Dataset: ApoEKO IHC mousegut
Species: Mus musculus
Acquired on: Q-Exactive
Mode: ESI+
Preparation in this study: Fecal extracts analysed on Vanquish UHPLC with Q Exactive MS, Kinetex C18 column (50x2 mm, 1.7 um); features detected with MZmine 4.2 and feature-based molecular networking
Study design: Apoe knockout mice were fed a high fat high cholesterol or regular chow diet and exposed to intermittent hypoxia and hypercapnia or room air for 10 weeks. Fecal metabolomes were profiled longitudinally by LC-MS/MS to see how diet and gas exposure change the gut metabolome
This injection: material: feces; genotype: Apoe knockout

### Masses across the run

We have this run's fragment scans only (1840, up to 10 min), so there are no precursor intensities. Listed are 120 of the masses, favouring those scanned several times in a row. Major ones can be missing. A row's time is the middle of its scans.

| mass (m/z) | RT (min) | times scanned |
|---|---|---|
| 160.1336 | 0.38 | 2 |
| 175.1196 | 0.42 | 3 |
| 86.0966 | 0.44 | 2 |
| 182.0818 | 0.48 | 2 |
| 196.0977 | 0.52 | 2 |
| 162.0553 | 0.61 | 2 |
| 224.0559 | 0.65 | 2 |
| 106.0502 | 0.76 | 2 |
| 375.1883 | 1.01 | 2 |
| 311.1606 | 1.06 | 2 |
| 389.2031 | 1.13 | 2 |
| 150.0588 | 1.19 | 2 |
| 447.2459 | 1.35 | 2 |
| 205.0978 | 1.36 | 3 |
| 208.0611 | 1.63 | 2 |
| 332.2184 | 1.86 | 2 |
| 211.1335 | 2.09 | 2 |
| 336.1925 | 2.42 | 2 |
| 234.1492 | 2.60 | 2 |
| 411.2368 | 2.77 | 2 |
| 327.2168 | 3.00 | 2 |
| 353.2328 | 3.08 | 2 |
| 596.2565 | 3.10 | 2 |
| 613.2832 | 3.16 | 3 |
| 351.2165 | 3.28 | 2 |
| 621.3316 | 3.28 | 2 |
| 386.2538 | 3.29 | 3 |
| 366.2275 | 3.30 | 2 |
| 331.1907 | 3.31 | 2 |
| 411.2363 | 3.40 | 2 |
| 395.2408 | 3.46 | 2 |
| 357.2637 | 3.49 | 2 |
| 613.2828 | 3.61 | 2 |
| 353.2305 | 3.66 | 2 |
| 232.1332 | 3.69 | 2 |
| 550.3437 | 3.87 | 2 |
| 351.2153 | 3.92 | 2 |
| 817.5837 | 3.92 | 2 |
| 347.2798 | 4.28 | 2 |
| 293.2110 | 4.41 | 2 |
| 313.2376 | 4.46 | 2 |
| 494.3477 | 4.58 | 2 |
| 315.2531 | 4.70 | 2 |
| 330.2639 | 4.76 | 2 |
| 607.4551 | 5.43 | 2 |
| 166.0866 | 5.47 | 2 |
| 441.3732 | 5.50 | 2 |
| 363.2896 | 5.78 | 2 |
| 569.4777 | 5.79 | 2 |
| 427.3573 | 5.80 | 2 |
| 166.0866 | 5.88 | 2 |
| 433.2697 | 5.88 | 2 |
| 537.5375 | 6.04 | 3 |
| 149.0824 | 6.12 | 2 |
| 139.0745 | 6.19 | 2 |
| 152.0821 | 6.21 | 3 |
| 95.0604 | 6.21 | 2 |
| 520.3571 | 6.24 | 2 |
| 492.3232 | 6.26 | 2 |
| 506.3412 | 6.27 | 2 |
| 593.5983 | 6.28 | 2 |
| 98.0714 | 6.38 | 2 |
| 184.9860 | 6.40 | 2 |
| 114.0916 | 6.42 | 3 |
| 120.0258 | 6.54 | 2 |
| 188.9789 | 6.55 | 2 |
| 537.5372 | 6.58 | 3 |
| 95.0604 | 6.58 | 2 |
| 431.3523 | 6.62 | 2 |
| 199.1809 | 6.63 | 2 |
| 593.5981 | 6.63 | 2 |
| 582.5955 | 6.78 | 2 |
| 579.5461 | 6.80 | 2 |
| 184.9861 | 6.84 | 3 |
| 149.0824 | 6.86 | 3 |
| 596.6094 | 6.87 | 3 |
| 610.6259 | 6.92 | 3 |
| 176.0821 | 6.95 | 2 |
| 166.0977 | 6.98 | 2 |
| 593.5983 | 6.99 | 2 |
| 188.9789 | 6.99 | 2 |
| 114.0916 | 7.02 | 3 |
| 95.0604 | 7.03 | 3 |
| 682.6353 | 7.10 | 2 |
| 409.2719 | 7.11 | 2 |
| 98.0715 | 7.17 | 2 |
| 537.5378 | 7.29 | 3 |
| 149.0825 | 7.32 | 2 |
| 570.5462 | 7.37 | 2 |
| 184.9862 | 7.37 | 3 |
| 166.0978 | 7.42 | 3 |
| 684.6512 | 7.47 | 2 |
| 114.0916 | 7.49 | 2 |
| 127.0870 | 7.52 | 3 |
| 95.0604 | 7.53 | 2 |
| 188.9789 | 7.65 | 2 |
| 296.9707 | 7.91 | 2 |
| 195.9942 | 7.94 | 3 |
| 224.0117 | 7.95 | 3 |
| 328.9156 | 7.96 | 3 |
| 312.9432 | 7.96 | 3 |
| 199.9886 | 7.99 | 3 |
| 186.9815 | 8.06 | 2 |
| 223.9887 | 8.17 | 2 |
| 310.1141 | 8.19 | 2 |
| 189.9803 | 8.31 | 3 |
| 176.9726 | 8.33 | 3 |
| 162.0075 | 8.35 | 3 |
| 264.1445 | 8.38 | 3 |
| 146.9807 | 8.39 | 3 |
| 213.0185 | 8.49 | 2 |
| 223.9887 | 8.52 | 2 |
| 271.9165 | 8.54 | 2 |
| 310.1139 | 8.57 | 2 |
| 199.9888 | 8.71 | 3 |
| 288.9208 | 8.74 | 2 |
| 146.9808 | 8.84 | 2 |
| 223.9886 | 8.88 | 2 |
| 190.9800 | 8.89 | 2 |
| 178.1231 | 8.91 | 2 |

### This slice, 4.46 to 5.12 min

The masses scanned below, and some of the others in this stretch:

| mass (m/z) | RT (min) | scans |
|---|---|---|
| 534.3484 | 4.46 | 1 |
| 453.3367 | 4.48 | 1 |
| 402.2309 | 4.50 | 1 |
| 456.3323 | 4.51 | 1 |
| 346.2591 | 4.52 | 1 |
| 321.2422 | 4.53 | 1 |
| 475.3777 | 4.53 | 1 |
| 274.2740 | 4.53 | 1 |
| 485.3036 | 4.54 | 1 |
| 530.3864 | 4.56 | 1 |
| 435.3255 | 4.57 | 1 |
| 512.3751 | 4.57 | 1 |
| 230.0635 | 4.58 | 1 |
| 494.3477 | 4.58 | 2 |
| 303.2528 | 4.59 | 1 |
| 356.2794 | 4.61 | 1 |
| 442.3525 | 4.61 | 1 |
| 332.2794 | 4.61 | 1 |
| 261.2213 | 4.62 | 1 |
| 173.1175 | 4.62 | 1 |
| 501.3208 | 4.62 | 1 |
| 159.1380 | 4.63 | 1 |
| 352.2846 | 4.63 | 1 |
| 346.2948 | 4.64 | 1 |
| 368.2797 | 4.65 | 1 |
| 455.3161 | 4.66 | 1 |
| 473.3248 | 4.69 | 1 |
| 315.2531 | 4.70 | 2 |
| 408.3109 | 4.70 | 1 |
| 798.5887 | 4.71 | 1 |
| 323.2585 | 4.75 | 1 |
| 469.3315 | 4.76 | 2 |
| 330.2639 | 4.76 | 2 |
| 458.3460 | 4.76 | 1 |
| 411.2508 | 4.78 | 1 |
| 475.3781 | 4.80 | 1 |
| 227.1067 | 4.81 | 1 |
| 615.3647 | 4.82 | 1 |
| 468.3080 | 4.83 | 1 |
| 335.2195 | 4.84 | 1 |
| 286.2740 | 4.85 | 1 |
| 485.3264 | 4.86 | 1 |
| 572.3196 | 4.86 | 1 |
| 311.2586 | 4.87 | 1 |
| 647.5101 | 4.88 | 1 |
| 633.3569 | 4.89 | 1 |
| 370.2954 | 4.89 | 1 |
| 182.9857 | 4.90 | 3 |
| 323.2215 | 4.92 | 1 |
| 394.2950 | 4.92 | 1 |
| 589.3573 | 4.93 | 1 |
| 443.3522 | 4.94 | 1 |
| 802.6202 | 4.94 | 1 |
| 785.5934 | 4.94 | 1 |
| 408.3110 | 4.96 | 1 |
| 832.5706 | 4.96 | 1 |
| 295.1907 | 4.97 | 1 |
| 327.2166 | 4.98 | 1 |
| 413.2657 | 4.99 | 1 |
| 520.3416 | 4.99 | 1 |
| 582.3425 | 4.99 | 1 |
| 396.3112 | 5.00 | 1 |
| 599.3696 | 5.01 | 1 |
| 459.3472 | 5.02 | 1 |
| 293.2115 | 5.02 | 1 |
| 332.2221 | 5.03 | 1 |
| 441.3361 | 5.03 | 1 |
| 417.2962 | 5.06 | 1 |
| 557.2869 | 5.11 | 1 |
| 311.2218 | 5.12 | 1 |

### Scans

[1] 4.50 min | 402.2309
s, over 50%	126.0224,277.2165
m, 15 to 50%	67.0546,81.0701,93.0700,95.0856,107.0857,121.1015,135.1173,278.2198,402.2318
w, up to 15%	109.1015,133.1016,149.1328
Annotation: A weak lead: FA 18:3;O amide of taurine, C20H35NO5S, [M+H]+. Estimated probability 0.62.
Peak assignments:
- 67.0546 C5H7+
- 81.0701 C6H9+
- 93.0700 C7H9+
- 95.0856 C7H11+
- 107.0857 C8H11+
- 109.1015 C8H13+
- 126.0224 C2H8NO3S+
- 133.1016 C10H13+
- 135.1173 C10H15+
- 149.1328 C11H17+
- 277.2165 C18H29O2+ loss of C2H7NO3S
- 402.2318 C20H36NO5S+ (precursor)

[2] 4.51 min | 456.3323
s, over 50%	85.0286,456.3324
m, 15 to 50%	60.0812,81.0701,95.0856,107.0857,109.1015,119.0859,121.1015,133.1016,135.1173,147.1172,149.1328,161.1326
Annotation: acylcarnitine; CAR 18:2;O2; C25H45NO6; [M+H]+. Only the carbons, unsaturation and extra oxygens of the chain are known.
Peak assignments:
- 60.0812 C3H10N+
- 81.0701 C6H9+
- 85.0286 C4H5O2+
- 95.0856 C7H11+
- 107.0857 C8H11+
- 109.1015 C8H13+
- 119.0859 C9H11+
- 133.1016 C10H13+
- 135.1173 C10H15+
- 147.1172 C11H15+
- 149.1328 C11H17+
- 161.1326 C12H17+
- 456.3324 C25H46NO6+ (precursor)

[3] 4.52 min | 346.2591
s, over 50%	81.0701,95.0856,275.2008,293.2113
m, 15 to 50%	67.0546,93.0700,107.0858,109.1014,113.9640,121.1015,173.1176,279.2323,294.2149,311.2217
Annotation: A weak lead: FA 18:2;O3, C18H32O5, [M+NH4]+. Estimated probability 0.68.
Peak assignments:
- 67.0546 C5H7+
- 81.0701 C6H9+
- 93.0700 C7H9+
- 95.0856 C7H11+
- 107.0858 C8H11+
- 109.1014 C8H13+
- 173.1176 C9H17O3+ loss of C9H19NO2
- 275.2008 C18H27O2+
- 293.2113 C18H29O3+ loss of 2 H2O + NH3
- 311.2217 C18H31O4+ loss of H2O + NH3

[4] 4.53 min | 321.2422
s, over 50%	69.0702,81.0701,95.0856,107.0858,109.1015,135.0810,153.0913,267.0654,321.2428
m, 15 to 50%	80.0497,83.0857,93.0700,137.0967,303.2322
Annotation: The ion is C20H33O3+. Estimated probability 1.00.
Peak assignments:
- 69.0702 C5H9+
- 81.0701 C6H9+
- 83.0857 C6H11+
- 93.0700 C7H9+
- 95.0856 C7H11+
- 107.0858 C8H11+
- 109.1015 C8H13+
- 135.0810 C9H11O+ loss of C11H22O2
- 137.0967 C9H13O+ loss of C11H20O2
- 153.0913 C9H13O2+ loss of C11H20O
- 303.2322 C20H31O2+ loss of H2O
- 321.2428 C20H33O3+ (precursor)

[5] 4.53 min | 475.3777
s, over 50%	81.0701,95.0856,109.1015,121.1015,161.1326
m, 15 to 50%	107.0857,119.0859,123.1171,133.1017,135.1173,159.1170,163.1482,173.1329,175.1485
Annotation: Likely formula C30H50O4 ([M+H]+, ion C30H51O4+). Estimated probability 0.78. Likely class: Prenol lipids.
Peak assignments:
- 81.0701 C6H9+
- 95.0856 C7H11+
- 107.0857 C8H11+
- 109.1015 C8H13+
- 119.0859 C9H11+
- 123.1171 C9H15+
- 133.1017 C10H13+
- 135.1173 C10H15+
- 159.1170 C12H15+
- 161.1326 C12H17+
- 163.1482 C12H19+
- 173.1329 C13H17+
- 175.1485 C13H19+

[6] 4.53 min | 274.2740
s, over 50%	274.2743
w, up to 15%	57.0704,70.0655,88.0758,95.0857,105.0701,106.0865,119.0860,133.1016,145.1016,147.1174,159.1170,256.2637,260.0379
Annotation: The ion is C16H36NO2+. Estimated probability 1.00.
Peak assignments:
- 57.0704 C4H9+
- 95.0857 C7H11+
- 256.2637 C16H34NO+ loss of H2O
- 274.2743 C16H36NO2+ (precursor)

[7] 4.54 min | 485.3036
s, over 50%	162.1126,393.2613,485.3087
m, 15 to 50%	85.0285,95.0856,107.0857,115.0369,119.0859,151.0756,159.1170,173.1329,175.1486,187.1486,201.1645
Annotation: Low-mass fragments fit 173.1329 C13H17+, 162.1126 C7H16NO3+, 159.1170 C12H15+, 119.0859 C9H11+, 107.0857 C8H11+, 95.0856 C7H11+, 85.0285 C4H5O2+.

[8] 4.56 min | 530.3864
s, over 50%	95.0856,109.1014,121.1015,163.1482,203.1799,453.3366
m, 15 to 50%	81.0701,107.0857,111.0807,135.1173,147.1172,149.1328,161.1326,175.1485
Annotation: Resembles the [M+NH4]+ spectrum of 2a-Acetoxy-3,22-stictandione (CC(=O)OC1CC2(C)C(CCC3(C)C2CCC2C4(C)CCC(C)(C)C(=O)C4CCC23C)C(C)(C)C1=O, m/z 516.4047); the precursor differs by +O -H2. So [M+NH4]+ of C32H48O5. Treat the relationship as a lead only.
Peak assignments:
- 81.0701 C6H9+
- 95.0856 C7H11+
- 107.0857 C8H11+
- 109.1014 C8H13+
- 111.0807 C7H11O+
- 135.1173 C10H15+
- 147.1172 C11H15+
- 149.1328 C11H17+
- 161.1326 C12H17+
- 163.1482 C12H19+
- 175.1485 C13H19+
- 203.1799 C15H23+
- 453.3366 C30H45O3+ loss of C2H7NO2

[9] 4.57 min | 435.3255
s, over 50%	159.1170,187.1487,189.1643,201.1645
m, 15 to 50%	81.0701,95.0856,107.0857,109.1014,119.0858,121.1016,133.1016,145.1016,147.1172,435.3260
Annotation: The ion is C30H43O2+. Estimated probability 1.00.
Peak assignments:
- 81.0701 C6H9+
- 95.0856 C7H11+
- 107.0857 C8H11+
- 109.1014 C8H13+
- 119.0858 C9H11+
- 133.1016 C10H13+
- 145.1016 C11H13+
- 147.1172 C11H15+
- 159.1170 C12H15+
- 187.1487 C14H19+
- 189.1643 C14H21+
- 201.1645 C15H21+
- 435.3260 C30H43O2+ (precursor)

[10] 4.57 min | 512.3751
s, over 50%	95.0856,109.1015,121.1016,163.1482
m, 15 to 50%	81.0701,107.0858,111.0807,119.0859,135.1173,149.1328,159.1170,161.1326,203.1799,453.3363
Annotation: The ion is C32H50NO4+. Estimated probability 0.92. Likely class: Prenol lipids.
Peak assignments:
- 81.0701 C6H9+
- 95.0856 C7H11+
- 107.0858 C8H11+
- 109.1015 C8H13+
- 111.0807 C7H11O+
- 119.0859 C9H11+
- 135.1173 C10H15+
- 149.1328 C11H17+
- 159.1170 C12H15+
- 161.1326 C12H17+
- 163.1482 C12H19+
- 203.1799 C15H23+
- 453.3363 C30H45O3+ loss of C2H5NO

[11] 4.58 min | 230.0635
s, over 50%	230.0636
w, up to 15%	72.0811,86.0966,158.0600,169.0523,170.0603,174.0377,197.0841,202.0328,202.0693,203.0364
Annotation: Likely formula C13H11NOS ([M+H]+, ion C13H12NOS+). Estimated probability 0.88.
Peak assignments:
- 158.0600 C10H8NO+ loss of C3H4S
- 169.0523 C11H7NO+•
- 170.0603 C11H8NO+ loss of C2H4S
- 174.0377 C10H8NS+ loss of C3H4O
- 202.0328 C11H8NOS+ loss of C2H4
- 202.0693 C12H12NS+ loss of CO
- 230.0636 C13H12NOS+ (precursor)
Possible structures for C13H11NOS [M+H]+ (probability):
- CCN1C(=O)c2cccc3c(S)ccc1c23 (in silico): 0.20
- none of these: 0.80

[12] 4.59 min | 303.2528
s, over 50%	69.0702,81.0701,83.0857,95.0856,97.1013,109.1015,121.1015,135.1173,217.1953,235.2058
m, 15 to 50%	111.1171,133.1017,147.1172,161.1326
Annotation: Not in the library, but it fragments like Nephrosteranic acid (CCCCCCCCCCCC1OC(=O)C(C)C1C(=O)O) offset by +4.0313 = +H4. Formula C17H34O4, [M+H]+. The formula is firmer than the structure.
Peak assignments:
- 69.0702 C5H9+
- 81.0701 C6H9+
- 83.0857 C6H11+
- 95.0856 C7H11+
- 97.1013 C7H13+
- 109.1015 C8H13+
- 111.1171 C8H15+ loss of C9H20O4
- 133.1017 C10H13+
- 135.1173 C10H15+
- 147.1172 C11H15+
- 161.1326 C12H17+
- 217.1953 C16H25+
- 235.2058 C16H27O+

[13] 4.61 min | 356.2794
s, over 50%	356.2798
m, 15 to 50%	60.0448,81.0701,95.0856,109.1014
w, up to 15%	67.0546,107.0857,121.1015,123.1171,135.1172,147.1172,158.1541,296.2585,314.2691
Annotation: The ion is C20H38NO4+. Estimated probability 1.00.
Peak assignments:
- 60.0448 C2H6NO+
- 67.0546 C5H7+
- 81.0701 C6H9+
- 95.0856 C7H11+
- 107.0857 C8H11+
- 109.1014 C8H13+
- 123.1171 C9H15+
- 135.1172 C10H15+
- 147.1172 C11H15+
- 158.1541 C9H20NO+ loss of C11H18O3
- 296.2585 C18H34NO2+ loss of C2H4O2
- 314.2691 C18H36NO3+ loss of C2H2O
- 356.2798 C20H38NO4+ (precursor)

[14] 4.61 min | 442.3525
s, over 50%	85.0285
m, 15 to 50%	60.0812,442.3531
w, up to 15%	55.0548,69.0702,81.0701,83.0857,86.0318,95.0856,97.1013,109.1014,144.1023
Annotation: acylcarnitine; CAR 18:1;O; C25H47NO5; [M+H]+. The places of the oxygens and of any double bond are not determined.
Peak assignments:
- 60.0812 C3H10N+
- 69.0702 C5H9+
- 83.0857 C6H11+
- 85.0285 C4H5O2+
- 95.0856 C7H11+
- 97.1013 C7H13+
- 442.3531 C25H48NO5+ (precursor)

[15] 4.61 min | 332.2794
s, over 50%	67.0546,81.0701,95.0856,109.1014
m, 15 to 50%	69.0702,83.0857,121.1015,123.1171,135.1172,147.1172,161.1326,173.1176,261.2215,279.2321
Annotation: Likely formula C18H34O4 ([M+NH4]+, ion C18H38NO4+). Estimated probability 0.98.
Peak assignments:
- 67.0546 C5H7+
- 69.0702 C5H9+
- 81.0701 C6H9+
- 83.0857 C6H11+
- 95.0856 C7H11+
- 109.1014 C8H13+
- 123.1171 C9H15+
- 135.1172 C10H15+
- 147.1172 C11H15+
- 161.1326 C12H17+
- 173.1176 C9H17O3+ loss of C9H21NO
- 261.2215 C18H29O+
- 279.2321 C18H31O2+ loss of 2 H2O + NH3

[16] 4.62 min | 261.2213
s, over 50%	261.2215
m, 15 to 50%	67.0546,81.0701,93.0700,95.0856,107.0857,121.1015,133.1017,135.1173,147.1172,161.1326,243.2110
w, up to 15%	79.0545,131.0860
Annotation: The ion is C18H29O+. Estimated probability 1.00.
Peak assignments:
- 67.0546 C5H7+ loss of C13H22O
- 79.0545 C6H7+ loss of C12H22O
- 81.0701 C6H9+ loss of C12H20O
- 93.0700 C7H9+ loss of C11H20O
- 95.0856 C7H11+ loss of C11H18O
- 107.0857 C8H11+ loss of C10H18O
- 131.0860 C10H11+ loss of C8H18O
- 133.1017 C10H13+ loss of C8H16O
- 135.1173 C10H15+ loss of C8H14O
- 147.1172 C11H15+ loss of C7H14O
- 161.1326 C12H17+ loss of C6H12O
- 243.2110 C18H27+ loss of H2O
- 261.2215 C18H29O+ (precursor)

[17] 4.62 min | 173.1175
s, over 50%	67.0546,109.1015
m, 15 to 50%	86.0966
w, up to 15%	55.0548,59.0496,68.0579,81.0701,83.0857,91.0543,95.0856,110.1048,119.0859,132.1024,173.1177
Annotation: Neutral losses: CH2O2 + H2O to 109.1015. Low-mass fragments fit 132.1024 C6H14NO2+, 109.1015 C8H13+, 83.0857 C6H11+, 81.0701 C6H9+, 67.0546 C5H7+, 59.0496 C3H7O+.

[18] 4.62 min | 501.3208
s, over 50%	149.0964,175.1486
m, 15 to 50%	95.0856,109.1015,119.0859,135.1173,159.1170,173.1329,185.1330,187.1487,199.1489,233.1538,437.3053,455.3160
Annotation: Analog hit: ilexgeninA | CC1CCC2(C(=O)O)CCC3(C)C(=CCC4C5(C)CCC(O)C(C)(C(=O)O)C5CCC43C)C2C1(C)O | [M+H]+ | delta -2.0157 | -H2. So [M+H]+ of C30H44O6. Treat the relationship as a lead only.
Peak assignments:
- 95.0856 C7H11+
- 109.1015 C8H13+
- 119.0859 C9H11+
- 135.1173 C10H15+
- 159.1170 C12H15+
- 173.1329 C13H17+
- 175.1486 C13H19+
- 185.1330 C14H17+
- 187.1487 C14H19+
- 199.1489 C15H19+
- 437.3053 C29H41O3+ loss of CH2O2 + H2O

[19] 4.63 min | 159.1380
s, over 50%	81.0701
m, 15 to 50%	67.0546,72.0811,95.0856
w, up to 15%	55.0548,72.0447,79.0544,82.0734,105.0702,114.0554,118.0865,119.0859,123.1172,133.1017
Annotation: Likely formula C9H18O2 ([M+H]+, ion C9H19O2+). Estimated probability 0.91.
Peak assignments:
- 55.0548 C4H7+ loss of C5H12O2
- 67.0546 C5H7+
- 79.0544 C6H7+
- 81.0701 C6H9+
- 95.0856 C7H11+
- 123.1172 C9H15+ loss of 2 H2O

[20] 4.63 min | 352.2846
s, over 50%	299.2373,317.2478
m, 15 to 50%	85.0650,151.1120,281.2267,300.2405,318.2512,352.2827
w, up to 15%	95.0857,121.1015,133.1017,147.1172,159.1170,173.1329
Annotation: Likely formula C21H34O3 ([M+NH4]+, ion C21H38NO3+). Estimated probability 0.93. Likely class: Steroids and steroid derivatives.
Peak assignments:
- 85.0650 C5H9O+
- 95.0857 C7H11+
- 133.1017 C10H13+
- 147.1172 C11H15+
- 151.1120 C10H15O+
- 159.1170 C12H15+
- 173.1329 C13H17+
- 281.2267 C21H29+
- 299.2373 C21H31O+ loss of 2 H2O + NH3
- 317.2478 C21H33O2+ loss of H2O + NH3
- 352.2827 C21H38NO3+ (precursor)
Possible structures for C21H34O3 [M+NH4]+ (probability):
- 5alpha-pregnan-3alpha,11beta-diol-20-one, CC(=O)C1CCC2C3CCC4CC(O)CCC4(C)C3C(O)CC12C: 0.14
- CC(=O)C1CCC2C3CC(O)C4CC(O)CCC4(C)C3CCC12C: 0.10
- 3alpha,12alpha-Dihydroxy-5beta-pregnan-20-one, CC(=O)C1CCC2C3CCC4CC(O)CCC4(C)C3CC(O)C12C: 0.04
- CC(=O)C1(O)CCC2C3CCC4CC(O)CCC4(C)C3CCC21C: 0.04
- none of these: 0.68

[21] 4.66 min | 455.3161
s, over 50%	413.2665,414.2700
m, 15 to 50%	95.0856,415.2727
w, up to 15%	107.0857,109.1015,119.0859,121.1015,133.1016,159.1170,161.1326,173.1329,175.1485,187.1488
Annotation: Ion formula probably C29H43O4+. This scan alone may not settle the call.

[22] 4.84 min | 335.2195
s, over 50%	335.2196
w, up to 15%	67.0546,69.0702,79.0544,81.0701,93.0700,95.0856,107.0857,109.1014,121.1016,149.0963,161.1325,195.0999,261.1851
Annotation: Ion formula probably C18H32NaO4+. Estimated probability 0.55.
Peak assignments:
- 67.0546 C5H7+
- 69.0702 C5H9+
- 79.0544 C6H7+
- 81.0701 C6H9+
- 93.0700 C7H9+
- 95.0856 C7H11+
- 107.0857 C8H11+
- 109.1014 C8H13+
- 149.0963 C10H13O+
- 161.1325 C12H17+
- 195.0999 C9H16NaO3+ loss of C9H16O
- 261.1851 C17H25O2+
- 335.2196 C18H32NaO4+ (precursor)

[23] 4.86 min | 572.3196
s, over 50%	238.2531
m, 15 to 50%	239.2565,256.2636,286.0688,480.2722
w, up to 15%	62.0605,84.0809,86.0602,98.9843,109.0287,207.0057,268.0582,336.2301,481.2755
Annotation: Tentative formulas, best first: C25H51NO11P+ 0.81; C30H47NNaO8+ 0.19. Assuming C25H51NO11P+: assigned ions: 480.2722 C22H43NO8P+, 336.2301 C16H35NO4P+, 286.0688 C8H17NO8P+, 268.0582 C8H15NO7P+, 256.2636 C16H34NO+, 238.2531 C16H32N+, 207.0057 C6H8O6P+, 109.0287 C6H5O2+, 98.9843 H4O4P+, 86.0602 C4H8NO+, 84.0809 C5H10N+, 62.0605 C2H8NO+.

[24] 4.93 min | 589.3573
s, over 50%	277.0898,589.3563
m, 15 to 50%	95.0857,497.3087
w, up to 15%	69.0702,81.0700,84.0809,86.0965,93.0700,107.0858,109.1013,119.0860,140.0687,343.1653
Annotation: Low-mass fragments fit 119.0860 C9H11+, 109.1013 C8H13+, 107.0858 C8H11+, 95.0857 C7H11+, 93.0700 C7H9+, 86.0965 C5H12N+, 84.0809 C5H10N+, 81.0700 C6H9+, 69.0702 C5H9+.

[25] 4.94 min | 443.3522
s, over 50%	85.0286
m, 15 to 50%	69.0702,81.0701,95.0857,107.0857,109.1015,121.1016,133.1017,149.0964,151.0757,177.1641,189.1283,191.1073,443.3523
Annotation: Low-mass fragments fit 149.0964 C10H13O+, 133.1017 C10H13+, 109.1015 C8H13+, 107.0857 C8H11+, 95.0857 C7H11+, 85.0286 C4H5O2+, 81.0701 C6H9+, 69.0702 C5H9+.

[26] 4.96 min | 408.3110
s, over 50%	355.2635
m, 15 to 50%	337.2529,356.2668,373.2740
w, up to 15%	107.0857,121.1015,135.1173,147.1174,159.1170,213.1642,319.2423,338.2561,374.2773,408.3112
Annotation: Tentatively 7alpha-hydroxy-3-oxo-5beta-cholan-24-oate, CC(CCC(=O)O)C1CCC2C3C(O)CC4CC(=O)CCC4(C)C3CCC12C or a related isomer (C24H38O4, [M+NH4]+). Estimated probability 0.69. Likely class: Steroids and steroid derivatives.
Peak assignments:
- 107.0857 C8H11+
- 135.1173 C10H15+
- 147.1174 C11H15+
- 159.1170 C12H15+
- 213.1642 C16H21+
- 319.2423 C24H31+
- 337.2529 C24H33O+
- 355.2635 C24H35O2+ loss of 2 H2O + NH3
- 373.2740 C24H37O3+ loss of H2O + NH3
- 408.3112 C24H42NO4+ (precursor)
Possible structures for C24H38O4 [M+NH4]+ (probability):
- 7alpha-hydroxy-3-oxo-5beta-cholan-24-oate, CC(CCC(=O)O)C1CCC2C3C(O)CC4CC(=O)CCC4(C)C3CCC12C: 0.33
- 12alpha-hydroxy-3-oxo-5beta-cholan-24-oate, CC(CCC(=O)O)C1CCC2C3CCC4CC(=O)CCC4(C)C3CC(O)C12C: 0.24
- 3beta-Hydroxy-11-oxo-5beta-cholan-24-oic Acid, CC(CCC(=O)O)C1CCC2C3CCC4CC(O)CCC4(C)C3C(=O)CC12C: 0.06
- CC(CCC(=O)O)C1CCC2C3CC(=O)C4CC(O)CCC4(C)C3CCC12C: 0.05
- none of these: 0.32

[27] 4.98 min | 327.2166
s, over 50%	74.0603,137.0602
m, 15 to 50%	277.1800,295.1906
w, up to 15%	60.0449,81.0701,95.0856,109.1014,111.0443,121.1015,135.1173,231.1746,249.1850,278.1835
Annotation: Ion formula probably C18H31O5+. Another ion of the same compound would help confirm this. Estimated probability 0.76.
Peak assignments:
- 81.0701 C6H9+
- 95.0856 C7H11+
- 109.1014 C8H13+
- 111.0443 C6H7O2+
- 135.1173 C10H15+ loss of C8H16O5
- 137.0602 C8H9O2+ loss of C10H22O3
- 231.1746 C16H23O+
- 249.1850 C16H25O2+ loss of C2H6O3
- 277.1800 C17H25O3+
- 295.1906 C17H27O4+ loss of CH4O

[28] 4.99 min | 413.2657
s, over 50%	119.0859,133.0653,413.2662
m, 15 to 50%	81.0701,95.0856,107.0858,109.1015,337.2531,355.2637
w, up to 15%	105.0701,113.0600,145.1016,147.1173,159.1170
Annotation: Comes out with scan 26, and the two masses fit one molecule, C24H38O4, as [M+NH4]+ there and [M+Na]+ here. That would make the ion C24H38NaO4+.
Peak assignments:
- 81.0701 C6H9+
- 95.0856 C7H11+
- 105.0701 C8H9+
- 107.0858 C8H11+
- 109.1015 C8H13+
- 113.0600 C6H9O2+
- 119.0859 C9H11+
- 133.0653 C9H9O+
- 145.1016 C11H13+
- 147.1173 C11H15+
- 159.1170 C12H15+
- 337.2531 C24H33O+
- 355.2637 C24H35O2+
- 413.2662 C24H38NaO4+ (precursor)

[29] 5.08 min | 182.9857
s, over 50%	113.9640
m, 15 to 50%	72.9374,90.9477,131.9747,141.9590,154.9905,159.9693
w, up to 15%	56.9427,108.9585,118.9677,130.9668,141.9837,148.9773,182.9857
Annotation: Likely inorganic or metal-containing ion. Estimated probability 0.80.

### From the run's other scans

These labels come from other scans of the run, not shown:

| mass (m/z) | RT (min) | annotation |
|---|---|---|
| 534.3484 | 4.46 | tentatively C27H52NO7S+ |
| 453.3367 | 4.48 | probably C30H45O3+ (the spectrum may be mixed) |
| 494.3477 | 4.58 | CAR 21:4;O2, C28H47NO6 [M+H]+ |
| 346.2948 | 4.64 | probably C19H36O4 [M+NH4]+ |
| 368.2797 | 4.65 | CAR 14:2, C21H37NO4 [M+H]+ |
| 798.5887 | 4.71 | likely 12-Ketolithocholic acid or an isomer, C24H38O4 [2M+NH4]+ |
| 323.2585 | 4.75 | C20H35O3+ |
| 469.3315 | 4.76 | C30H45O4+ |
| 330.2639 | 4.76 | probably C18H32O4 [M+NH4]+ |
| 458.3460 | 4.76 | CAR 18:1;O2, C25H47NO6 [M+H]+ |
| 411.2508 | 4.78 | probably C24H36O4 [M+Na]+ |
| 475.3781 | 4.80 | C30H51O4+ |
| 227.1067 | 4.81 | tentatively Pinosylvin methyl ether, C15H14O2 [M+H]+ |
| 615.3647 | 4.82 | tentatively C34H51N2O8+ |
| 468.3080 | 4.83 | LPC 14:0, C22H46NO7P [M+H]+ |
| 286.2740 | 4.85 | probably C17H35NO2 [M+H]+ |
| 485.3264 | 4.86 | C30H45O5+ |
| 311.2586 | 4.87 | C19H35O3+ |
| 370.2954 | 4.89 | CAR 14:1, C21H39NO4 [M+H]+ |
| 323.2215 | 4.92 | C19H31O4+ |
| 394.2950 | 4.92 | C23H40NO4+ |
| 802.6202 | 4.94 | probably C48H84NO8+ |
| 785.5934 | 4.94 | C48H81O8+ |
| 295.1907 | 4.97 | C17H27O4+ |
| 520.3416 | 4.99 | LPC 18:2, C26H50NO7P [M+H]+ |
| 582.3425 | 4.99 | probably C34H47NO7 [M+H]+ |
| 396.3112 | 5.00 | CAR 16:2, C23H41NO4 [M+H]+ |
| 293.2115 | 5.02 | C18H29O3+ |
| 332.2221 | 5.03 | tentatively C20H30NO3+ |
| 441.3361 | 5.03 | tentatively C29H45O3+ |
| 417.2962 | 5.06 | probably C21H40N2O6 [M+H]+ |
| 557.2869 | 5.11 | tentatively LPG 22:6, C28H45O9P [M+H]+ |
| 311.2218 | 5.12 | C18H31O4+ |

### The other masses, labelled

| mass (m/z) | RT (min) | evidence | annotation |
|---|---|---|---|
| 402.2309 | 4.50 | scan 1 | tentatively FA 18:3;O amide of taurine, C20H35NO5S [M+H]+ |
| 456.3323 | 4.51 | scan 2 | CAR 18:2;O2, C25H45NO6 [M+H]+ |
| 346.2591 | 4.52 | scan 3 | tentatively FA 18:2;O3, C18H32O5 [M+NH4]+ |
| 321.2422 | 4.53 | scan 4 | C20H33O3+ |
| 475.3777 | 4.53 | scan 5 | probably C30H50O4 [M+H]+ |
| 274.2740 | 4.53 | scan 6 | C16H36NO2+ |
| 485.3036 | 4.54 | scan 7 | not assigned |
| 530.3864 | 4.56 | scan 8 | probably C32H48O5 [M+NH4]+ |
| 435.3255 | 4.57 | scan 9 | C30H43O2+ |
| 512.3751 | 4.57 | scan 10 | C32H50NO4+ |
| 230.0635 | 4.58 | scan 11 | probably C13H11NOS [M+H]+ |
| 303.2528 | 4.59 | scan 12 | probably C17H34O4 [M+H]+ |
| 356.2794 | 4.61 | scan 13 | C20H38NO4+ |
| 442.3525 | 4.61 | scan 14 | CAR 18:1;O, C25H47NO5 [M+H]+ |
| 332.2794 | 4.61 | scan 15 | probably C18H34O4 [M+NH4]+ |
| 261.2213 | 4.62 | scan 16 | C18H29O+ |
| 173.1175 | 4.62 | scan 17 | not assigned |
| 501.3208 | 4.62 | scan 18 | probably C30H44O6 [M+H]+ |
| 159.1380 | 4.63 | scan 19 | probably C9H18O2 [M+H]+ |
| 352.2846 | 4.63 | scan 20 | probably C21H34O3 [M+NH4]+ |
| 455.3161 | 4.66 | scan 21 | tentatively C29H43O4+ |
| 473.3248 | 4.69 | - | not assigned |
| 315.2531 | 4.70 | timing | probably [M+H]+ of the molecule that gives 332.2794 (C18H34O4) |
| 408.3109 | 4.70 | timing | probably [M+NH4]+ of the molecule that gives 798.5887 (likely 12-Ketolithocholic acid or an isomer) |
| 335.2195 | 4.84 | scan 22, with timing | probably [M+Na]+ of the molecule that gives 330.2639 (C18H32O4) |
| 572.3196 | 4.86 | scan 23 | not assigned |
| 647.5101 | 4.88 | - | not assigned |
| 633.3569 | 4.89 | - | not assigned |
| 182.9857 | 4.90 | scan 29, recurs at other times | probably an inorganic or metal-containing ion (perhaps background, or a peak's tail) |
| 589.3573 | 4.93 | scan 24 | not assigned |
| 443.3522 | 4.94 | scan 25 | not assigned |
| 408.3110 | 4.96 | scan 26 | tentatively 7alpha-hydroxy-3-oxo-5beta-cholan-24-oate or an isomer, C24H38O4 [M+NH4]+ |
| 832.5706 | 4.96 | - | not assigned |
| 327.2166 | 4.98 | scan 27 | tentatively C18H31O5+ |
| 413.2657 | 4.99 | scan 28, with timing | probably [M+Na]+ of the molecule that gives 408.3110 (tentatively 7alpha-hydroxy-3-oxo-5beta-cholan-24-oate or an isomer) |
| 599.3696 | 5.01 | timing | probably [M+NH4]+ of the molecule that gives 582.3425 (C34H47NO7) |
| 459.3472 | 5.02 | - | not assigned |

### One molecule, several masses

- At 4.61 min, 2 masses probably come from one molecule, C18H34O4: 332.2794 [M+NH4]+ and 315.2531 [M+H]+.
- At 4.71 min, 2 masses probably come from one molecule, likely 12-Ketolithocholic acid or an isomer (C24H38O4): 798.5887 [2M+NH4]+ and 408.3109 [M+NH4]+.
- At 4.76 min, 2 masses probably come from one molecule, C18H32O4: 330.2639 [M+NH4]+ and 335.2195 [M+Na]+.
- At 4.96 min, 2 masses probably come from one molecule, tentatively 7alpha-hydroxy-3-oxo-5beta-cholan-24-oate or an isomer (C24H38O4): 408.3110 [M+NH4]+ and 413.2657 [M+Na]+.
- At 4.99 min, 2 masses probably come from one molecule, C34H47NO7: 582.3425 [M+H]+ and 599.3696 [M+NH4]+.